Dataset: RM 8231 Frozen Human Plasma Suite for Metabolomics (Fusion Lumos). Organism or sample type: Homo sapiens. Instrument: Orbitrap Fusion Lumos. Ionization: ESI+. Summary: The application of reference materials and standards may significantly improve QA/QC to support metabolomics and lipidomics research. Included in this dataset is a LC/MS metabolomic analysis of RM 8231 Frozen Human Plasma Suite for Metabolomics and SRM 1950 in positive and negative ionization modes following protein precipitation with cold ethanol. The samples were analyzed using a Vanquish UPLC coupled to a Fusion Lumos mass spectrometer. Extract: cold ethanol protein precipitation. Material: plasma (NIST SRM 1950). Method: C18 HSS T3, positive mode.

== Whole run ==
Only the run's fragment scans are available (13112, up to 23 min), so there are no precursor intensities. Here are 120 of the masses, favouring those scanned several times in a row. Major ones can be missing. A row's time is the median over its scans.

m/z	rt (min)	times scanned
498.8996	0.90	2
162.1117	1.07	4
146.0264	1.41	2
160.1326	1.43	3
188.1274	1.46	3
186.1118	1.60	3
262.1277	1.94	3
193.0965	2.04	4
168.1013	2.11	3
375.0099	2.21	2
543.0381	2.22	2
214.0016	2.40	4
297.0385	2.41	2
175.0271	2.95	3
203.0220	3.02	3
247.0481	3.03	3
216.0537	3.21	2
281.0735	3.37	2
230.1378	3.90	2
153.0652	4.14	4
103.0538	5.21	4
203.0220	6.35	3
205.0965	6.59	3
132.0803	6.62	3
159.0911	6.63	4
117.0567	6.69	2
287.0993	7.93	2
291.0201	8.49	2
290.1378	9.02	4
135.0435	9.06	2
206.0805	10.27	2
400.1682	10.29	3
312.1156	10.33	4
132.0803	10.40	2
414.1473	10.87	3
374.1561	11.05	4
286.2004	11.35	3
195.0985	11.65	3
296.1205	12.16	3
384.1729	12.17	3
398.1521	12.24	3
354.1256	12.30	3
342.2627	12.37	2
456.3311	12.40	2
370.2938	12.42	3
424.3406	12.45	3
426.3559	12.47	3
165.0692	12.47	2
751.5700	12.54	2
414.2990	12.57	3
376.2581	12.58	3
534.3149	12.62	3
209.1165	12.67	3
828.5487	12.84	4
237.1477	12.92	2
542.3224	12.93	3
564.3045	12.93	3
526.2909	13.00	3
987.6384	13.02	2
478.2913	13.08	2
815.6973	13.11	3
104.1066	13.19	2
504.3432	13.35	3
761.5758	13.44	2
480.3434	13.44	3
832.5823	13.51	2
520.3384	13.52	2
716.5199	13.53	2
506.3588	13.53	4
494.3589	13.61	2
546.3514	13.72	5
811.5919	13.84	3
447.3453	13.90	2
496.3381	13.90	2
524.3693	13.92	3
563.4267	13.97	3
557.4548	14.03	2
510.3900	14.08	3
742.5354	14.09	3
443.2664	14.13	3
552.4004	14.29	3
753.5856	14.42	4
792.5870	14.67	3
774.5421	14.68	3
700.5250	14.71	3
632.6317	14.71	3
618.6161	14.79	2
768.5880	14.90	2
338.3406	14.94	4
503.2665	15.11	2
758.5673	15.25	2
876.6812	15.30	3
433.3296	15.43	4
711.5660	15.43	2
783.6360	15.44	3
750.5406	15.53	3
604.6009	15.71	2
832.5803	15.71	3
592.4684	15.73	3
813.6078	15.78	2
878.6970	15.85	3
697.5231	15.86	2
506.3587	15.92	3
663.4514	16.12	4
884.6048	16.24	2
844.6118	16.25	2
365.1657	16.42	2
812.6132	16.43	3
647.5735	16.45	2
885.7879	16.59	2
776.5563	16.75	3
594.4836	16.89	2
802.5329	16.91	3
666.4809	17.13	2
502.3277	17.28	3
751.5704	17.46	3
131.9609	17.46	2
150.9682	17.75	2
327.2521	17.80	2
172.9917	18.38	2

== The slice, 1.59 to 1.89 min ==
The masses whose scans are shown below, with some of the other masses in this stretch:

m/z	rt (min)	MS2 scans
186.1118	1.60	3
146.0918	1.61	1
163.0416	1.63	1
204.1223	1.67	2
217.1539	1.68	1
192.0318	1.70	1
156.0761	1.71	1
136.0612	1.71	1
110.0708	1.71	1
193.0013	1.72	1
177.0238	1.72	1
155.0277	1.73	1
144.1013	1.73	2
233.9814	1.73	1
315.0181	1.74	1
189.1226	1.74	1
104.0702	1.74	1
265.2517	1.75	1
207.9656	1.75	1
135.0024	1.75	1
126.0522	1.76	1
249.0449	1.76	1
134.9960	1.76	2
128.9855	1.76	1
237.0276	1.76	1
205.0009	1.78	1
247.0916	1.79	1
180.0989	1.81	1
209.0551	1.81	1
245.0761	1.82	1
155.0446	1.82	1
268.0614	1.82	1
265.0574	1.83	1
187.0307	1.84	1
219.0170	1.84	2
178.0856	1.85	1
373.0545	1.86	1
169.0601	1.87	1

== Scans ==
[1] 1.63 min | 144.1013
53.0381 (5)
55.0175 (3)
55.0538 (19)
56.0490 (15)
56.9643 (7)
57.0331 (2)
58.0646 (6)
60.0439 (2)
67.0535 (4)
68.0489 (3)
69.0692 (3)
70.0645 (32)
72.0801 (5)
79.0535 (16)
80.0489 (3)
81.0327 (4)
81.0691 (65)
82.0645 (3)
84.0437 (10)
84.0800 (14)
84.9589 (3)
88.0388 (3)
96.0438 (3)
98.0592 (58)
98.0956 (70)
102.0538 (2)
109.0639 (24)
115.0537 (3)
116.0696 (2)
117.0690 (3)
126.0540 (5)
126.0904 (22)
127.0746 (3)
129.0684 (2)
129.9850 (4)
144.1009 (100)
The ion is C7H14NO2+.
Annotated peaks:
  m/z 53.0381 C4H5+
  m/z 55.0175 C3H3O+
  m/z 55.0538 C4H7+
  m/z 56.0490 C3H6N+
  m/z 58.0646 C3H8N+
  m/z 67.0535 C5H7+
  m/z 68.0489 C4H6N+
  m/z 70.0645 C4H8N+
  m/z 72.0801 C4H10N+
  m/z 79.0535 C6H7+
  m/z 80.0489 C5H6N+
  m/z 81.0327 C5H5O+
  m/z 81.0691 C6H9+
  m/z 84.0437 C4H6NO+
  m/z 84.0800 C5H10N+
  m/z 88.0388 C3H6NO2+
  m/z 96.0438 C5H6NO+
  m/z 98.0592 C5H8NO+
  m/z 98.0956 C6H12N+
  m/z 109.0639 C7H9O+
  m/z 126.0904 C7H12NO+
  m/z 127.0746 C7H11O2+
  m/z 144.1009 C7H14NO2+ (precursor)

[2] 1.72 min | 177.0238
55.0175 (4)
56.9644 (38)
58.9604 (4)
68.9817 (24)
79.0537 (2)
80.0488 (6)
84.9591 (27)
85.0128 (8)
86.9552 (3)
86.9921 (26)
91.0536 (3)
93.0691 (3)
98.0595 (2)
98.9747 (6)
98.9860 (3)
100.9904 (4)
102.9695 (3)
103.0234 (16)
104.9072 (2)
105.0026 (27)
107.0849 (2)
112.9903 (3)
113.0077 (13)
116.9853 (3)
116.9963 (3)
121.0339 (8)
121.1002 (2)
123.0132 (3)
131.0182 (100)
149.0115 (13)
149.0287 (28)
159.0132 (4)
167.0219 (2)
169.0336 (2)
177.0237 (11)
Mass differences fit CO to 149.0287, CH2O2 to 131.0182, CH2O2 + H2O to 113.0077, C2H2O3 to 103.0234. No formula scored well. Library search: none.

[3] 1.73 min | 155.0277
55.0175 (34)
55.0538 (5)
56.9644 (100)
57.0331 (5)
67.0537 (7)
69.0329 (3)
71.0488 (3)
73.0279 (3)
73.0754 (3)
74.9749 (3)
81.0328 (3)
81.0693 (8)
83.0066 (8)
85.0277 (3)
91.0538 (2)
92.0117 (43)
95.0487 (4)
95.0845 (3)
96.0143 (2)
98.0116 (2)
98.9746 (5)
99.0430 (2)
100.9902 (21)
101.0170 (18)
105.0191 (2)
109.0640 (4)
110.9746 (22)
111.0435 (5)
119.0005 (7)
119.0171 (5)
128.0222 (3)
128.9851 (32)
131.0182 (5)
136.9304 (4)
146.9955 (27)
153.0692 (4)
By mass alone: 67.0537 C5H7+, 55.0538 C4H7+, 55.0175 C3H3O+. No formula scored well. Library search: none.

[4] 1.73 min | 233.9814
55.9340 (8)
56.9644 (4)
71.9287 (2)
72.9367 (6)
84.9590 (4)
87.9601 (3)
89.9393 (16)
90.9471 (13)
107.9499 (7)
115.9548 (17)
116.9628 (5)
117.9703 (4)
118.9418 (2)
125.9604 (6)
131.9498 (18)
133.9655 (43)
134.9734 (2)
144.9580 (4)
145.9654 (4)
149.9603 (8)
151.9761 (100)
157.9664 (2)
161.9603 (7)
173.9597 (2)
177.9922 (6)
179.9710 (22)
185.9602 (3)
Reads as inorganic or metal-containing ion.

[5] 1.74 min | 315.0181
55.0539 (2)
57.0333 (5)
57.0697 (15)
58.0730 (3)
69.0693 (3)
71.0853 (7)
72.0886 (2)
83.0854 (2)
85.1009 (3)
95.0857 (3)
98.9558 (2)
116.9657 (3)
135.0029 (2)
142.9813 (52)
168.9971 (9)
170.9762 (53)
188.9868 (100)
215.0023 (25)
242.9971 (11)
Reads as inorganic or metal-containing ion. This scan alone may not settle the call.

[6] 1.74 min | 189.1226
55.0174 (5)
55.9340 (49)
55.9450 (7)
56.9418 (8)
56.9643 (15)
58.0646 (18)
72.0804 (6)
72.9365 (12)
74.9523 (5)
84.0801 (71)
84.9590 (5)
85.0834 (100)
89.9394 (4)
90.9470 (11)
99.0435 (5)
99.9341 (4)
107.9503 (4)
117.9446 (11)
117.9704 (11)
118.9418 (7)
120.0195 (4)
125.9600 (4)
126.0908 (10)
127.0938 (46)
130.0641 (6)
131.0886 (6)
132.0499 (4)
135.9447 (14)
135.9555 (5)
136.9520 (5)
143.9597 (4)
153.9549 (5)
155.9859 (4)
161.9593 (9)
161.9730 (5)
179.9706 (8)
Likely formula C8H16N2O3 ([M+H]+, ion C8H17N2O3+). Some main peaks are unassigned, so the spectrum may be mixed.

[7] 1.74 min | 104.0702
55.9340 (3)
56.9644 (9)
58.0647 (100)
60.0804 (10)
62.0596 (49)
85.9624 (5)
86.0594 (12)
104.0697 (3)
The ion is C4H10NO2+.
Chance of each structure for C4H9NO2 [M+H]+:
  N-(2-Hydroxyethyl)acetamide, CC(=O)NCCO, p=0.20
  other, p=0.80
Annotated peaks:
  m/z 58.0647 C3H8N+
  m/z 60.0804 C3H10N+
  m/z 62.0596 C2H8NO+
  m/z 86.0594 C4H8NO+
  m/z 104.0697 C4H10NO2+ (precursor)

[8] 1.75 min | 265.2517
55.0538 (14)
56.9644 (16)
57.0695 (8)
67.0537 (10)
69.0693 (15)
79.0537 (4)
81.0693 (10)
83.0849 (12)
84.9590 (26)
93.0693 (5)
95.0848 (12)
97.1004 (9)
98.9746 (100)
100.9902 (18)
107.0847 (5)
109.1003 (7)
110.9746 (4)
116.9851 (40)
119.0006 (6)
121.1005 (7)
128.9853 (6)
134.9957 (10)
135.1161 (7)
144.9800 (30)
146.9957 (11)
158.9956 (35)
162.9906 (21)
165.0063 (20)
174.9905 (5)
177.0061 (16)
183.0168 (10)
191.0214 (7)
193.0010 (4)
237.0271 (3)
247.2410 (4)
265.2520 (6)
The ion is C18H33O+. Some main peaks are unassigned, so the spectrum may be mixed.

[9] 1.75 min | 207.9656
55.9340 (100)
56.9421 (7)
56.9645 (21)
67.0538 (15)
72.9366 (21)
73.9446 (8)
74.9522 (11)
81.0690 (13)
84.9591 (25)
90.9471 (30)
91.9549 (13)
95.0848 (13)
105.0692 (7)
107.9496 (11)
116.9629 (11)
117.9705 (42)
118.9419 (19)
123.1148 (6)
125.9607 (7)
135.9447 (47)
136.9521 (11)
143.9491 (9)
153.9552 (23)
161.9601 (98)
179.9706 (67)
Reads as inorganic or metal-containing ion.

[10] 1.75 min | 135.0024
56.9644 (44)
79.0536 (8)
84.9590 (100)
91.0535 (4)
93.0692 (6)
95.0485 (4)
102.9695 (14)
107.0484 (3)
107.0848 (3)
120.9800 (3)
No formula scored well. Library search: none.

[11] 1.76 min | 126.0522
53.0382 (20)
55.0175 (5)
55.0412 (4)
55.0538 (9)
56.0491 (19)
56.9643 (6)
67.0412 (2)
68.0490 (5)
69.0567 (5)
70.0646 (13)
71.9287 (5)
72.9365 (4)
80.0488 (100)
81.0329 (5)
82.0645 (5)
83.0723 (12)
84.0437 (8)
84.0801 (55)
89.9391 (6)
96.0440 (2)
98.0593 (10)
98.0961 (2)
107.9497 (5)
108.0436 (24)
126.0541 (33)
Likely formula C6H7NO2 ([M+H]+, ion C6H8NO2+).
Annotated peaks:
  m/z 53.0382 C4H5+
  m/z 55.0175 C3H3O+
  m/z 55.0538 C4H7+
  m/z 56.0491 C3H6N+
  m/z 68.0490 C4H6N+
  m/z 70.0646 C4H8N+
  m/z 80.0488 C5H6N+
  m/z 81.0329 C5H5O+
  m/z 82.0645 C5H8N+
  m/z 84.0437 C4H6NO+
  m/z 98.0593 C5H8NO+
  m/z 108.0436 C6H6NO+
  m/z 126.0541 C6H8NO2+ (precursor)

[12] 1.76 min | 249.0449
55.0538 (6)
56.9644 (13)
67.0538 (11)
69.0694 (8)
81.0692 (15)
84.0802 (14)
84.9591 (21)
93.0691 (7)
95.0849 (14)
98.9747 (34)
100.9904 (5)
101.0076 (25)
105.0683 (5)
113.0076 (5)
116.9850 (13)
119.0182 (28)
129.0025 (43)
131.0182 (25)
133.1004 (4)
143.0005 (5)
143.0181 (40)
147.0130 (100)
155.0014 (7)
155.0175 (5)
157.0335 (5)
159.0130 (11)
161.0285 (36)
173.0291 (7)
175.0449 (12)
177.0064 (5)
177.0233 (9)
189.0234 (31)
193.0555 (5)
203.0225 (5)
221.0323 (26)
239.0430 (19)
Mass differences fit C2H4O2 to 189.0234, C2H2O3 to 175.0449. No formula scored well. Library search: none.

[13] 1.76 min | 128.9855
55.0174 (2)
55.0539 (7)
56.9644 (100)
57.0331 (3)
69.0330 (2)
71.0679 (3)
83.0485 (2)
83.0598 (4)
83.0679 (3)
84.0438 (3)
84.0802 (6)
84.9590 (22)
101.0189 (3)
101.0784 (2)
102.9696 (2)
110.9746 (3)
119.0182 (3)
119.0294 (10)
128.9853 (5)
Reads as metal adduct ion.

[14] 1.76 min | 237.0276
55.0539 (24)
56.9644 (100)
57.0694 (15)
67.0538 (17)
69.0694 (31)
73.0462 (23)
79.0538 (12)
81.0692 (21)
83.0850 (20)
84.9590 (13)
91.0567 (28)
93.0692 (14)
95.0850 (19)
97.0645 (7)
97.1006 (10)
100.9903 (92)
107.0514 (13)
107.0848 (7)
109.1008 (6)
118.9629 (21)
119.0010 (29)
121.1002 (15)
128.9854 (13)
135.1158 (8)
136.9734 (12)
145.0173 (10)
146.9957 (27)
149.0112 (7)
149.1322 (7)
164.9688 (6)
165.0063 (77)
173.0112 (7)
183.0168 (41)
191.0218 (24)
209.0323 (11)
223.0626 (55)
Mass differences fit CO to 209.0323, CH2O2 to 191.0218, C6H12O6 to 56.9644. By mass alone: 57.0694 C4H9+, 55.0539 C4H7+. No formula scored well. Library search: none.

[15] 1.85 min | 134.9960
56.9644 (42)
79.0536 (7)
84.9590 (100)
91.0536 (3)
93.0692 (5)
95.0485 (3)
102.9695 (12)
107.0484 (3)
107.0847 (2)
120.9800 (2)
Likely calcium adduct ion: CaC2H7O4+.

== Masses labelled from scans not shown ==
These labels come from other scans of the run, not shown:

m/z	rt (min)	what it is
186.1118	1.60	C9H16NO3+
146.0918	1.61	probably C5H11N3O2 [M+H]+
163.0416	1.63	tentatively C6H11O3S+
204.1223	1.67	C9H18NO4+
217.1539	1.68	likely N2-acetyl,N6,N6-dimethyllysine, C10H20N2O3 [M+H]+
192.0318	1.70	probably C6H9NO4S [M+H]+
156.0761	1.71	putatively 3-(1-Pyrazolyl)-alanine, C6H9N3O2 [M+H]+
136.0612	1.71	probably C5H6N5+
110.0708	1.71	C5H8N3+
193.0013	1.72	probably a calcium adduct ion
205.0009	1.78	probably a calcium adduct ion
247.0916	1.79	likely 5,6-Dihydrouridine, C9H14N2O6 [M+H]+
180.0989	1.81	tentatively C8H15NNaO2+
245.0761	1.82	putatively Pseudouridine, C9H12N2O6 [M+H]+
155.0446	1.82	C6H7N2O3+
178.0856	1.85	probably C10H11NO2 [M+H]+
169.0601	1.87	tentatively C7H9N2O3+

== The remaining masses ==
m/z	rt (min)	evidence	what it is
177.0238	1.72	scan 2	unknown
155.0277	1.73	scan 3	unknown
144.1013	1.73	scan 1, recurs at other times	C7H14NO2+ (perhaps background, or a peak's tail)
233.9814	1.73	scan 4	probably an inorganic or metal-containing ion
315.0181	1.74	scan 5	probably an inorganic or metal-containing ion
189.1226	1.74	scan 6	probably C8H16N2O3 [M+H]+ (the spectrum may be mixed)
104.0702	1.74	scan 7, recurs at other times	C4H10NO2+ (perhaps background, or a peak's tail)
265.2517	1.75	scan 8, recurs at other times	probably C18H33O+ (the spectrum may be mixed) (perhaps background, or a peak's tail)
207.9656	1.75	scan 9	probably an inorganic or metal-containing ion
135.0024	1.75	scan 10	unknown
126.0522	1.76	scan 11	probably C6H7NO2 [M+H]+
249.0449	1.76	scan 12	unknown
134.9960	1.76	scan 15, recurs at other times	probably a calcium adduct ion (perhaps background, or a peak's tail)
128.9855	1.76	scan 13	probably a metal adduct ion
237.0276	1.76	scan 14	unknown
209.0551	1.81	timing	probably [M+H-2H2O]+ of the molecule that gives 245.0761 (putatively Pseudouridine)
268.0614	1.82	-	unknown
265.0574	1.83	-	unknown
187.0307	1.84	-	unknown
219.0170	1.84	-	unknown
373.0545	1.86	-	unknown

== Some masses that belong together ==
- At 1.82 min, 2 masses probably come from one molecule, putatively Pseudouridine (C9H12N2O6): 245.0761 [M+H]+ and 209.0551 [M+H-2H2O]+.